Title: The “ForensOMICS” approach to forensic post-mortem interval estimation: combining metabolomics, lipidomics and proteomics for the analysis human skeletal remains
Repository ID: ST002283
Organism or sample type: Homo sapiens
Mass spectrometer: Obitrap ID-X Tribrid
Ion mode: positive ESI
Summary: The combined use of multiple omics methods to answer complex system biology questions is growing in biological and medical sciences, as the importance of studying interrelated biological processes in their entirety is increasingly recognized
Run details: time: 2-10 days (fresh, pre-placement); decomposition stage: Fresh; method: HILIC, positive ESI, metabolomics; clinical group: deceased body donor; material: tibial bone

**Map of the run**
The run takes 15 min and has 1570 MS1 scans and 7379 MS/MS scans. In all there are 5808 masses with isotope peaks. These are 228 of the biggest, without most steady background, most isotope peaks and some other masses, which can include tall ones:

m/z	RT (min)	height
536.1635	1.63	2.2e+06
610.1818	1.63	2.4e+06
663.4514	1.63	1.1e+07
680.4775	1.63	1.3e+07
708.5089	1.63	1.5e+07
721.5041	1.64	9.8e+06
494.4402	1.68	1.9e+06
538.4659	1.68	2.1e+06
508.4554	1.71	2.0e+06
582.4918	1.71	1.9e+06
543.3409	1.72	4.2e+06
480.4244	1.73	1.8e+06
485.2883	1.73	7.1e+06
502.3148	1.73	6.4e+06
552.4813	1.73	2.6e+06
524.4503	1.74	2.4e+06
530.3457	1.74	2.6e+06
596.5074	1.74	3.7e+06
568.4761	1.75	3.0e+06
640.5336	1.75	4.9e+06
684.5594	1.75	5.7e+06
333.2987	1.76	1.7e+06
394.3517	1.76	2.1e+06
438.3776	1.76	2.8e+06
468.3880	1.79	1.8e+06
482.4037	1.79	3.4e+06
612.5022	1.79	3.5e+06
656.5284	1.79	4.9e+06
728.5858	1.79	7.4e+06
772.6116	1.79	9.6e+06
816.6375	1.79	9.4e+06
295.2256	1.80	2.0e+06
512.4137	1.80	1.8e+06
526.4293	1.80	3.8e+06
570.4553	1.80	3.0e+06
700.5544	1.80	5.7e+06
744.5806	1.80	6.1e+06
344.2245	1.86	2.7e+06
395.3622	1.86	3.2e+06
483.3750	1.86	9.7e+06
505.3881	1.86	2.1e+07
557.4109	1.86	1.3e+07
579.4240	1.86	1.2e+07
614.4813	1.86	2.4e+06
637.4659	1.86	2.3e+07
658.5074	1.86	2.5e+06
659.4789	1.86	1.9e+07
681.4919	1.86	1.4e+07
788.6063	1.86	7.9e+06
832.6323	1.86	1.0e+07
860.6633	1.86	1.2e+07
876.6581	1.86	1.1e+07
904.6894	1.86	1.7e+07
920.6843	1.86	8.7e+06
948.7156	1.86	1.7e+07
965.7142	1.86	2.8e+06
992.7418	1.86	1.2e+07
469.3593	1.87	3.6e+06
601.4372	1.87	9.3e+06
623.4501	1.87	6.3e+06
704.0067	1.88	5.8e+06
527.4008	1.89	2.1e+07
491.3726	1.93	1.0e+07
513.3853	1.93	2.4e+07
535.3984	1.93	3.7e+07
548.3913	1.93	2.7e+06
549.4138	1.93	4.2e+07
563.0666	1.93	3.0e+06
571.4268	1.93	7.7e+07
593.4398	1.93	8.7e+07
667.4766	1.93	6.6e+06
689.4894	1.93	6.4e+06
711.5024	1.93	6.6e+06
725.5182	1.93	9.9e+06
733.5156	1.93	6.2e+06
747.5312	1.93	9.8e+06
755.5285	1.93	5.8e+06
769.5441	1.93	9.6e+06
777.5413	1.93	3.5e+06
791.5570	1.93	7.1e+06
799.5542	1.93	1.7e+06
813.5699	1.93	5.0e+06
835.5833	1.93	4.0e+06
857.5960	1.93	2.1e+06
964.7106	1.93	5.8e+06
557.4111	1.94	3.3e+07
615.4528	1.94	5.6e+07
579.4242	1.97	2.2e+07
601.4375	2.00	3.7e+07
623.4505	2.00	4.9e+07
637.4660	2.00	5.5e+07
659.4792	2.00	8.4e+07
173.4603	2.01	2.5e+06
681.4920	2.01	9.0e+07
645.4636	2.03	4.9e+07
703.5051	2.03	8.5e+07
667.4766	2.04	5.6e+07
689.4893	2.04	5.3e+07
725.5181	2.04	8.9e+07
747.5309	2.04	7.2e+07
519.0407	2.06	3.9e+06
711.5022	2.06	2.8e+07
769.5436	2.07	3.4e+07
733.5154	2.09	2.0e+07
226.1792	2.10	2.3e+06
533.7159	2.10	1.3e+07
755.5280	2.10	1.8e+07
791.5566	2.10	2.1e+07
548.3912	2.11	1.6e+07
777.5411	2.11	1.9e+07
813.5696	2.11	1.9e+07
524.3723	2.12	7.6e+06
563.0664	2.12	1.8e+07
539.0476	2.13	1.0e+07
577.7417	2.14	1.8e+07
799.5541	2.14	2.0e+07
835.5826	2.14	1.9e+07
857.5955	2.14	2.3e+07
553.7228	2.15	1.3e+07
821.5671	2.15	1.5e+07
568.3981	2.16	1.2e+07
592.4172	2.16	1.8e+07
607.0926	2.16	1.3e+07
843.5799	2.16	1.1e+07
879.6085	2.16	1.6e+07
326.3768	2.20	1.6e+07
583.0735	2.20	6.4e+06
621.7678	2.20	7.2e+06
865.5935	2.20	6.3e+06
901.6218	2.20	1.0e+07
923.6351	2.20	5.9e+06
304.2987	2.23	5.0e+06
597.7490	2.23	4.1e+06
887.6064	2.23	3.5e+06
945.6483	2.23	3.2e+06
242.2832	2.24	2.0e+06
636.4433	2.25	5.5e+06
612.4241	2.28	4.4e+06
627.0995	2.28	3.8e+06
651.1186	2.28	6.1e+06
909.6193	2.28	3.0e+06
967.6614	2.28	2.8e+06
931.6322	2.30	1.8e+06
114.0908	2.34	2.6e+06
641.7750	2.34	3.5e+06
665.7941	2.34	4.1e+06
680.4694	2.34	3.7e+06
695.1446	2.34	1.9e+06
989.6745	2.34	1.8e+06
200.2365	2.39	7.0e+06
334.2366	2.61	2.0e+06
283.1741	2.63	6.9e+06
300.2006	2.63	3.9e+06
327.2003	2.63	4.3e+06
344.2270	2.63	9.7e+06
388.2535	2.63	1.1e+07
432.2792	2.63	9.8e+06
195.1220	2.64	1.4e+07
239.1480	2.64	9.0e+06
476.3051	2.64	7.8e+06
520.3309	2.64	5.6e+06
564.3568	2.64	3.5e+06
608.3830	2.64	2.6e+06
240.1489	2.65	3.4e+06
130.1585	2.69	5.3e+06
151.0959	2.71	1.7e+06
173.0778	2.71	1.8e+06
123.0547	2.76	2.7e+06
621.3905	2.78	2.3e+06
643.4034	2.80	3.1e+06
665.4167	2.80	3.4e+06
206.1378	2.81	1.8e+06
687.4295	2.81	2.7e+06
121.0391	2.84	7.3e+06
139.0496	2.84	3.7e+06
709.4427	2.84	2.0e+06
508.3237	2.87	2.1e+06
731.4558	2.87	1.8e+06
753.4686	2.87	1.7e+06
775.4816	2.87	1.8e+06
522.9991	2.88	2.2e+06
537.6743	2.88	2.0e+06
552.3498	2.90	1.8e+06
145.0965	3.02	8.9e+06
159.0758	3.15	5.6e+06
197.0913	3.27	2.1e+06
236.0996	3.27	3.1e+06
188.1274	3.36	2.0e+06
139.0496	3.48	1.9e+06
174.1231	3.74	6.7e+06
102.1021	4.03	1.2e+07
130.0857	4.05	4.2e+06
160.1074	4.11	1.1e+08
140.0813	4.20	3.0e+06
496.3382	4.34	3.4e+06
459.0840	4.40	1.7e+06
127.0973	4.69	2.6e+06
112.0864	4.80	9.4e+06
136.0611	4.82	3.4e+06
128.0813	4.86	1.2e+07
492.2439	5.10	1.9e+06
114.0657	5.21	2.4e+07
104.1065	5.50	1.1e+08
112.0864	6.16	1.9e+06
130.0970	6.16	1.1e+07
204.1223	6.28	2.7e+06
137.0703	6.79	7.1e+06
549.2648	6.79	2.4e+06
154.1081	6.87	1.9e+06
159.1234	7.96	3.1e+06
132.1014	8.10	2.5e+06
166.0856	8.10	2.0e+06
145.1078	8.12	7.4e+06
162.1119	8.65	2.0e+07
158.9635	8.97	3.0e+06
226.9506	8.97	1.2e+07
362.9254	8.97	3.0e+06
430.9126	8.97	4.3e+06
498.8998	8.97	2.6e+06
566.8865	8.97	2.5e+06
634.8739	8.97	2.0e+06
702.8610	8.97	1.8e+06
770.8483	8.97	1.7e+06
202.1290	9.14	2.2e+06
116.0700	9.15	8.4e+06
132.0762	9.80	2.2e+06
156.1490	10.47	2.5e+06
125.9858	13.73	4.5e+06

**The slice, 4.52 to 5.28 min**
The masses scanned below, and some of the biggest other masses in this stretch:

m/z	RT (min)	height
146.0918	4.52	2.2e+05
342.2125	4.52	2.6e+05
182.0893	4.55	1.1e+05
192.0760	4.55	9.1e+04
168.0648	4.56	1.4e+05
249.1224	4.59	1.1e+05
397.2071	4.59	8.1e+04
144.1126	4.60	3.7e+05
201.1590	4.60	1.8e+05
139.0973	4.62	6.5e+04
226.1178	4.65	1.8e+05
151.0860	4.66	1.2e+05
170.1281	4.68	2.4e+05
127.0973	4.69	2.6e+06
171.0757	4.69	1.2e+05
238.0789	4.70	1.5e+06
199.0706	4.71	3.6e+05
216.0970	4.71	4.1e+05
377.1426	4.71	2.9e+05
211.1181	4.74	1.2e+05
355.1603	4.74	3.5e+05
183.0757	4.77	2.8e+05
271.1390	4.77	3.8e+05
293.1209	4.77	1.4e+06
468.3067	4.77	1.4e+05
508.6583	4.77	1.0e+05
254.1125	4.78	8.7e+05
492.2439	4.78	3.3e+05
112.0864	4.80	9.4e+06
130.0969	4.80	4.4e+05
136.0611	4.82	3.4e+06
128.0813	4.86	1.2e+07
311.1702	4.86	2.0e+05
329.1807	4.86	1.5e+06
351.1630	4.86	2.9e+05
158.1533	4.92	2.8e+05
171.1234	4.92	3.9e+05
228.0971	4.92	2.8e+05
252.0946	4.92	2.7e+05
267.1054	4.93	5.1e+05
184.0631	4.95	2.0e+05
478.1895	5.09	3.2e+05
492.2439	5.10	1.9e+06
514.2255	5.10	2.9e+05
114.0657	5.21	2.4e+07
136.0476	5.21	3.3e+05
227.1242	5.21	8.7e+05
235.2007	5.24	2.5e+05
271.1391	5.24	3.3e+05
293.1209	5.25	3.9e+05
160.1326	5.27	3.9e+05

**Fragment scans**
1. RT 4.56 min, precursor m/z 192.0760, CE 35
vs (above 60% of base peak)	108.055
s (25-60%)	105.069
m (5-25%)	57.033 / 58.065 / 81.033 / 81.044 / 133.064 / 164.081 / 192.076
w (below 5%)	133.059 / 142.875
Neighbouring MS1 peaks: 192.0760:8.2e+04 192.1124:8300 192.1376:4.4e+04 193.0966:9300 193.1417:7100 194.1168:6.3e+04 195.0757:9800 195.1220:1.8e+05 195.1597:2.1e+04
Composition C9H10N3O2+; not identified further.
Fragment ions:
- 57.033 C3H5O+
- 81.033 C5H5O+
- 81.044 C4H5N2+
- 105.069 C8H9+
- 108.055 C5H6N3+
- 164.081 C8H10N3O+
- 192.076 precursor

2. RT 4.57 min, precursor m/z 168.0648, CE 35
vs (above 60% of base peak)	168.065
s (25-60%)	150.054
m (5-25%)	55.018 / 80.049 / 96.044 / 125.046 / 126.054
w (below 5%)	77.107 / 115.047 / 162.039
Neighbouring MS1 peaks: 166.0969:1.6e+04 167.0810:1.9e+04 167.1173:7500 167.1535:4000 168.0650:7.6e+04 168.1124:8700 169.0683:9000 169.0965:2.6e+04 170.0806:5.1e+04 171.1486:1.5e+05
C8H10NO3+; most likely C8H9NO3 as [M+H]+. No structure assigned.
Fragment ions:
- 55.018 C3H3O+
- 80.049 C5H6N+
- 96.044 C5H6NO+
- 125.046 C6H7NO2+•
- 126.054 C6H8NO2+
- 150.054 C8H8NO2+
- 168.065 precursor

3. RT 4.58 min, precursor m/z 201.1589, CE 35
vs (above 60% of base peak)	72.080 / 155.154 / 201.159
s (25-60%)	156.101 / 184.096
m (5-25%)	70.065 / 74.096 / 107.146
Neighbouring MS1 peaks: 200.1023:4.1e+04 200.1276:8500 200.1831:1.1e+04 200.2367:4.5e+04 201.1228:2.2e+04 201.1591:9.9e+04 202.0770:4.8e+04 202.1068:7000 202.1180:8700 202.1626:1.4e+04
Composition C10H21N2O2+; not identified further.
Fragment ions:
- 70.065 C4H8N+
- 72.080 C4H10N+
- 74.096 C4H12N+
- 155.154 C9H19N2+
- 156.101 C8H14NO2+
- 201.159 precursor

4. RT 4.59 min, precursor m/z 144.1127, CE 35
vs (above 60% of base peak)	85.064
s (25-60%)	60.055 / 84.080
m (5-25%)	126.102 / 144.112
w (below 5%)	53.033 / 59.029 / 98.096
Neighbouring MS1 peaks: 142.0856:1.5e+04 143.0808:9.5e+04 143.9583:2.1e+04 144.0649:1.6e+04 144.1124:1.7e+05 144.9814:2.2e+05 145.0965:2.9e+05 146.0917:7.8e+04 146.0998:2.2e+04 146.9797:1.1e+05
C6H14N3O+; most likely C6H13N3O as [M+H]+. No structure assigned.
Possible structures for C6H13N3O [M+H]+ (probability):
- 2-(4-oxopentyl)guanidine, CC(=O)CCCN=C(N)N, p=28%
- something else, p=72%
Fragment ions:
- 84.080 C5H10N+
- 85.064 C5H9O+
- 126.102 C6H12N3+
- 144.112 precursor

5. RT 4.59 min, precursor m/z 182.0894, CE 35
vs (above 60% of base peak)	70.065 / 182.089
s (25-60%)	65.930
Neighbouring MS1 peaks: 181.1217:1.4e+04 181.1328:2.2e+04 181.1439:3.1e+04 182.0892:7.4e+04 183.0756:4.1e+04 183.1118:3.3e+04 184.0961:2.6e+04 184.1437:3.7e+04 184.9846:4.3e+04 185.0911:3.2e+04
C6H13N3NaO2+; most likely C6H13N3O2 as [M+Na]+. No structure assigned. This ion alone may not settle the call.
Fragment ions:
- 70.065 C4H8N+
- 182.089 precursor

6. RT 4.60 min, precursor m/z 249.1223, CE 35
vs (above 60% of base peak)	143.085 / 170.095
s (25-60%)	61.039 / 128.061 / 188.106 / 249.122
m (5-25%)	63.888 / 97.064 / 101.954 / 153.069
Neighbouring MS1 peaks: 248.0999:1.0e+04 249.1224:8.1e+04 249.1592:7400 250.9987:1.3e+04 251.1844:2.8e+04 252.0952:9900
C13H17N2O3+; most likely C13H16N2O3 as [M+H]+. No structure assigned.
Fragment ions:
- 97.064 C6H9O+
- 128.061 C10H8+•
- 143.085 C11H11+
- 153.069 C12H9+
- 170.095 C12H12N+
- 188.106 C12H14NO+
- 249.122 precursor

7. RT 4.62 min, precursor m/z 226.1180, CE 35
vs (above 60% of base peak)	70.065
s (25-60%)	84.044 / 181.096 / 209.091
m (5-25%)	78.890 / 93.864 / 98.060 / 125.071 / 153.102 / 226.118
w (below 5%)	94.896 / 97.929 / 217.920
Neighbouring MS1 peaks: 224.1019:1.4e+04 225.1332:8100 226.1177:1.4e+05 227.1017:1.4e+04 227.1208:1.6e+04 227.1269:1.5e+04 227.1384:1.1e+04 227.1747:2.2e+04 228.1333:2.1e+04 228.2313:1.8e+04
C10H16N3O3+; most likely C10H15N3O3 as [M+H]+. No structure assigned. Class: Carboxylic acids and derivatives.
Possible structures for C10H15N3O3 [M+H]+ (probability):
- NC(=O)CCC1NC(=O)C2CCCN2C1=O (in silico), p=20%
- NC(=O)C1CCC(=O)N2CCCC2C(=O)N1, p=4%
- NC(=O)C1CCCN1C(=O)C1CCC(=O)N1, p=3%
- something else, p=73%
Fragment ions:
- 70.065 C4H8N+
- 84.044 C4H6NO+
- 98.060 C5H8NO+
- 125.071 C6H9N2O+
- 153.102 C8H13N2O+
- 181.096 C9H13N2O2+
- 209.091 C10H13N2O3+
- 226.118 precursor

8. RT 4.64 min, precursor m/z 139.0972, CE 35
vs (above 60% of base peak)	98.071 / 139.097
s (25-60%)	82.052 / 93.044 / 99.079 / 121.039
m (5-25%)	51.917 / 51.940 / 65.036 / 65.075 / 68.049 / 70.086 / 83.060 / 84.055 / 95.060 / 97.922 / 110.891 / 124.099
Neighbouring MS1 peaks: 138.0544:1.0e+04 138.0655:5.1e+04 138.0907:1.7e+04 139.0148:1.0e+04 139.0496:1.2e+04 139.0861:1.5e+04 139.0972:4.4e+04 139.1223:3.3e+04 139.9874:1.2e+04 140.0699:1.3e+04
Composition C6H11N4+; not identified further.
Fragment ions:
- 68.049 C4H6N+
- 83.060 C4H7N2+
- 84.055 C3H6N3+
- 93.044 C5H5N2+
- 95.060 C5H7N2+
- 98.071 C4H8N3+
- 139.097 precursor

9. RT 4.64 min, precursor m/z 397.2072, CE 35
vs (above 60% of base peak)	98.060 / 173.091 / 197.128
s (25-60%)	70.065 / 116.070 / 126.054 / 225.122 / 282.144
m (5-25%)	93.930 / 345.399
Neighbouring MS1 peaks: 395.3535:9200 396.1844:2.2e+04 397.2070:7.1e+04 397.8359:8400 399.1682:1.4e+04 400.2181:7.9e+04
C18H29N4O6+; most likely C18H28N4O6 as [M+H]+. No structure assigned. Class: Polypeptides.
Possible structures for C18H28N4O6 [M+H]+ (probability):
- CC(C)C(NC(=O)C1CCCN1C=O)C(=O)NCC(=O)N1CCCC1C(=O)O (in silico), p=20%
- something else, p=80%
Fragment ions:
- 70.065 C4H8N+
- 98.060 C5H8NO+
- 116.070 C5H10NO2+
- 126.054 C6H8NO2+
- 173.091 C7H13N2O3+
- 197.128 C10H17N2O2+
- 225.122 C11H17N2O3+
- 282.144 C15H22O5+•

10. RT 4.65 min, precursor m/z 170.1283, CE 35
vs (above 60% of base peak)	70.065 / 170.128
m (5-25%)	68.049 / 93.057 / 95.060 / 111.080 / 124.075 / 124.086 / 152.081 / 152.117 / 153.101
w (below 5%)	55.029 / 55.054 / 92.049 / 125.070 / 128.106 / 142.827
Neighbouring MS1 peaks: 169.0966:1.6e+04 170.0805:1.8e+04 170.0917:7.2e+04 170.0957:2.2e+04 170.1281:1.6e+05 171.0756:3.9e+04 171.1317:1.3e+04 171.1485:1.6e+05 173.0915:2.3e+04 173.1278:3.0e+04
Composition C8H16N3O+; not identified further.
Fragment ions:
- 55.029 C2H3N2+
- 55.054 C4H7+
- 68.049 C4H6N+
- 70.065 C4H8N+
- 92.049 C6H6N+
- 93.057 C6H7N+•
- 95.060 C5H7N2+
- 111.080 C7H11O+
- 124.075 C7H10NO+
- 124.086 C6H10N3+
- 125.070 C6H9N2O+
- 128.106 C7H14NO+
- 152.117 C8H14N3+
- 153.101 C8H13N2O+
- 170.128 precursor

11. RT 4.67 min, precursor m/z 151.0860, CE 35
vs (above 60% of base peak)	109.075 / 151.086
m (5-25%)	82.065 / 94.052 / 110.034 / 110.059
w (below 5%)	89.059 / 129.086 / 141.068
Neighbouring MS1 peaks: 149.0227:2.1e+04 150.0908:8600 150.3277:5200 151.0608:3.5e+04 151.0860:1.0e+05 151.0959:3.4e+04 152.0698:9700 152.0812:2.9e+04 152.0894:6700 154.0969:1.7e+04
C8H11N2O+; most likely C8H10N2O as [M+H]+. No structure assigned.
Fragment ions:
- 82.065 C5H8N+
- 109.075 C6H9N2+
- 110.059 C6H8NO+
- 151.086 precursor

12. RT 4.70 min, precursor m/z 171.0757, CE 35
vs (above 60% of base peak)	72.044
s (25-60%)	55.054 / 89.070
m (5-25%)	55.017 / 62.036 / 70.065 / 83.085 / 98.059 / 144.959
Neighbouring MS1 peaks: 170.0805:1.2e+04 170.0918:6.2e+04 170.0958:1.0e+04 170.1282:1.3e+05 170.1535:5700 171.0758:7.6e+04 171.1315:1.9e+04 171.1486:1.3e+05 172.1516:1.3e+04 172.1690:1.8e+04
Composition C7H11N2O3+; not identified further.
Fragment ions:
- 55.017 C3H3O+
- 55.054 C4H7+
- 70.065 C4H8N+
- 72.044 C3H6NO+
- 83.085 C6H11+
- 89.070 C3H9N2O+
- 98.059 C5H8NO+

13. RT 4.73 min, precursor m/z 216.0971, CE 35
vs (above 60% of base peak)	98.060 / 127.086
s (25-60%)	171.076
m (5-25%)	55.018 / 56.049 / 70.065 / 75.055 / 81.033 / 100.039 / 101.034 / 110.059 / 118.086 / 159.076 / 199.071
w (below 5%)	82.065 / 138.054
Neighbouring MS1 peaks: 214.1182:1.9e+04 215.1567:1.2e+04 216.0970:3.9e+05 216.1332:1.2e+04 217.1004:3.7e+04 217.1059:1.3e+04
C8H14N3O4+; most likely C8H13N3O4 as [M+H]+. No structure assigned.
Fragment ions:
- 55.018 C3H3O+
- 56.049 C3H6N+
- 70.065 C4H8N+
- 75.055 C2H7N2O+
- 81.033 C5H5O+
- 82.065 C5H8N+
- 98.060 C5H8NO+
- 100.039 C4H6NO2+
- 101.034 C3H5N2O2+
- 110.059 C6H8NO+
- 118.086 C5H12NO2+
- 127.086 C6H11N2O+
- 138.054 C7H8NO2+
- 159.076 C6H11N2O3+
- 171.076 C7H11N2O3+
- 199.071 C8H11N2O4+

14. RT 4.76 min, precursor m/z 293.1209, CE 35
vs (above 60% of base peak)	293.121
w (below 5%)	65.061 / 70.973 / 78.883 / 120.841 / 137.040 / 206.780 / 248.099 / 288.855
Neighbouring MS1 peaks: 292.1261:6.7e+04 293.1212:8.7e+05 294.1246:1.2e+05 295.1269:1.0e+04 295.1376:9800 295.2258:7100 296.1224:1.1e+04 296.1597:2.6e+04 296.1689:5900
C11H18N4NaO4+; most likely C11H18N4O4 as [M+Na]+. No structure assigned. Class: Carboxylic acids and derivatives. This ion alone may not settle the call.
Fragment ions:
- 248.099 C10H15N3NaO3+
- 293.121 precursor

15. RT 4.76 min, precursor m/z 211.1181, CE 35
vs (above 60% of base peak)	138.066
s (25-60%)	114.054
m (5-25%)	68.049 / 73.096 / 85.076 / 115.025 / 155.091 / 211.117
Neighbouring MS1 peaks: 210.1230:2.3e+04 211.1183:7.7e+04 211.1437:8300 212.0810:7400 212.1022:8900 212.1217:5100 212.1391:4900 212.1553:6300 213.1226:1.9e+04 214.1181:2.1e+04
Tentative composition C9H15N4O2+.
Fragment ions:
- 68.049 C4H6N+
- 85.076 C4H9N2+
- 114.054 C5H8NO2+
- 138.066 C6H8N3O+
- 155.091 C6H11N4O+
- 211.117 precursor

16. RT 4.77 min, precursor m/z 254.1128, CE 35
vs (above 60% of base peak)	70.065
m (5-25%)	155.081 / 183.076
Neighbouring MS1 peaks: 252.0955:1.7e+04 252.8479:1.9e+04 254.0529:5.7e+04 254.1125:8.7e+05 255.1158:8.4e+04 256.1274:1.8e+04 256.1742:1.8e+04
Composition C11H16N3O4+; not identified further. Class: Carboxylic acids and derivatives.
Fragment ions:
- 70.065 C4H8N+
- 155.081 C7H11N2O2+
- 183.076 C8H11N2O3+

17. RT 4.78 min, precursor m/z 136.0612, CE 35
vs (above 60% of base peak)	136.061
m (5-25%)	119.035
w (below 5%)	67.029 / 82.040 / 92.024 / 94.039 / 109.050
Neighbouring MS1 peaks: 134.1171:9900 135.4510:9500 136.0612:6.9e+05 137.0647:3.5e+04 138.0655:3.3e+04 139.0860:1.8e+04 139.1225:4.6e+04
Adenine, C5H5N5, [M+H]+, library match (level 2). SMILES Nc1ncnc2[nH]cnc12. Class: Imidazopyrimidines.
Fragment ions:
- 67.029 C3H3N2+
- 82.040 C3H4N3+
- 92.024 C4H2N3+
- 94.039 C4H4N3+
- 109.050 C4H5N4+
- 119.035 C5H3N4+
- 136.061 precursor

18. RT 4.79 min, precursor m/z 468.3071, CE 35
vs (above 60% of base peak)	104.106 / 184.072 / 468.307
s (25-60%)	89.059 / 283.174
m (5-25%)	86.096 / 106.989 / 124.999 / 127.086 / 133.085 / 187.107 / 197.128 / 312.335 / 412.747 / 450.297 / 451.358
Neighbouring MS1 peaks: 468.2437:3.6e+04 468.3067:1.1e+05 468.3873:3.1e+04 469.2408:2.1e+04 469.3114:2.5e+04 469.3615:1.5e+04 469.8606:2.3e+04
LPC 14:0, C22H46NO7P, [M+H]+; lysophosphatidylcholine by its class-specific fragments.
Fragment ions:
- 86.096 C5H12N+
- 89.059 C4H9O2+
- 104.106 C5H14NO+
- 106.989 C2H4O3P+
- 124.999 C2H6O4P+
- 133.085 C6H13O3+
- 184.072 C5H15NO4P+
- 468.307 precursor

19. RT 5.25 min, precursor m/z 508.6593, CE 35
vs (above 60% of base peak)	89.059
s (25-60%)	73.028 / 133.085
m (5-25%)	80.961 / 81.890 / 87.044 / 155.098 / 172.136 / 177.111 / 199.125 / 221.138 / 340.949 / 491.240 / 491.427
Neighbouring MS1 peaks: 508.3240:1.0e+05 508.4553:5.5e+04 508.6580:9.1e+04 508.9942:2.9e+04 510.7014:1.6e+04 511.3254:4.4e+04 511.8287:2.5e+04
No formula scored well. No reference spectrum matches. The spectrum may be mixed.

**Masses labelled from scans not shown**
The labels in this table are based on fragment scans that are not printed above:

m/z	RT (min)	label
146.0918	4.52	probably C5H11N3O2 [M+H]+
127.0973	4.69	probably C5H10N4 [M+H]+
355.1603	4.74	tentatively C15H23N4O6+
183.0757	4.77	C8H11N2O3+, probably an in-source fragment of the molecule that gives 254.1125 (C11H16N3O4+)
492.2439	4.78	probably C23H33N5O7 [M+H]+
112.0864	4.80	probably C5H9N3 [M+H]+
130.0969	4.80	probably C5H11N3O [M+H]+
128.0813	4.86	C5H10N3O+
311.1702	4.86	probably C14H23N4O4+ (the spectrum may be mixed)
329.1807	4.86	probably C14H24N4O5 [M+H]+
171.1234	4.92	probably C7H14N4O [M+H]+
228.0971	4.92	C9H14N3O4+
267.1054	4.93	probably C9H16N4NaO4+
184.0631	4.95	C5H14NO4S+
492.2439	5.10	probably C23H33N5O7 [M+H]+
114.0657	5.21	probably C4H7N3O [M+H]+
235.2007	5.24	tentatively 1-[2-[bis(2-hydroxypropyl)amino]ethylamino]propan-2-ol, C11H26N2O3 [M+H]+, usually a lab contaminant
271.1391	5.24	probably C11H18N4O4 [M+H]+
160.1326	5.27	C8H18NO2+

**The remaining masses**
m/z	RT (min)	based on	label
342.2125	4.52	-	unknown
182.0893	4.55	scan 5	probably C6H13N3O2 [M+Na]+
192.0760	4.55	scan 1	C9H10N3O2+
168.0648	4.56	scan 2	probably C8H9NO3 [M+H]+
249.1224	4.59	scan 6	probably C13H16N2O3 [M+H]+
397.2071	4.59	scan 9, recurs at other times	probably C18H28N4O6 [M+H]+ (perhaps background, or a peak's tail)
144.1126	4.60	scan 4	probably C6H13N3O [M+H]+
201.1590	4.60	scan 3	C10H21N2O2+
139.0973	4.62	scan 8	C6H11N4+
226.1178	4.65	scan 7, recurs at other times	probably C10H15N3O3 [M+H]+ (perhaps background, or a peak's tail)
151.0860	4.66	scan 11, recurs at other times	probably C8H10N2O [M+H]+ (perhaps background, or a peak's tail)
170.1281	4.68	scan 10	C8H16N3O+
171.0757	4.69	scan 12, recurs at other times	C7H11N2O3+ (perhaps background, or a peak's tail)
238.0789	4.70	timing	probably [M+Na]+ of the molecule that gives 216.0970 (C8H13N3O4)
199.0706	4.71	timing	probably [M+H-NH3]+ of the molecule that gives 216.0970 (C8H13N3O4)
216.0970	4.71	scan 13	probably C8H13N3O4 [M+H]+
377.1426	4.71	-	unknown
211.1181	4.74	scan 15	tentatively C9H15N4O2+
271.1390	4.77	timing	probably [M+H]+ of the molecule that gives 293.1209 (C11H18N4O4)
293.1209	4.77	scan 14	probably C11H18N4O4 [M+Na]+
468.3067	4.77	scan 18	LPC 14:0, C22H46NO7P [M+H]+
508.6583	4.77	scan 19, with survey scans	probably an isotope peak of 508.3238
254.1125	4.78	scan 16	C11H16N3O4+
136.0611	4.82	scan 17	putatively Adenine, C5H5N5 [M+H]+
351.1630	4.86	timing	probably [M+Na]+ of the molecule that gives 329.1807 (C14H24N4O5)
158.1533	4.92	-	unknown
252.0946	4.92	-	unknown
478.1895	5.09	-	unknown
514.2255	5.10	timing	probably [M+Na]+ of the molecule that gives 492.2439 (C23H33N5O7)
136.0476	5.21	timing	probably [M+Na]+ of the molecule that gives 114.0657 (C4H7N3O)
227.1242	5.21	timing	probably [2M+H]+ of the molecule that gives 114.0657 (C4H7N3O)
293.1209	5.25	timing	probably [M+Na]+ of the molecule that gives 271.1391 (C11H18N4O4)

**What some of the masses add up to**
- At 4.71 min, 3 masses probably come from one molecule, C8H13N3O4: 216.0970 [M+H]+, 238.0789 [M+Na]+ and 199.0706 [M+H-NH3]+.
- At 4.77 min, 2 masses probably come from one molecule, C11H18N4O4: 293.1209 [M+Na]+ and 271.1390 [M+H]+.
- At 4.86 min, 2 masses probably come from one molecule, C14H24N4O5: 329.1807 [M+H]+ and 351.1630 [M+Na]+.
- At 5.10 min, 2 masses probably come from one molecule, C23H33N5O7: 492.2439 [M+H]+ and 514.2255 [M+Na]+.
- At 5.21 min, 3 masses probably come from one molecule, C4H7N3O: 114.0657 [M+H]+, 136.0476 [M+Na]+ and 227.1242 [2M+H]+.
- At 5.24 min, 2 masses probably come from one molecule, C11H18N4O4: 271.1391 [M+H]+ and 293.1209 [M+Na]+.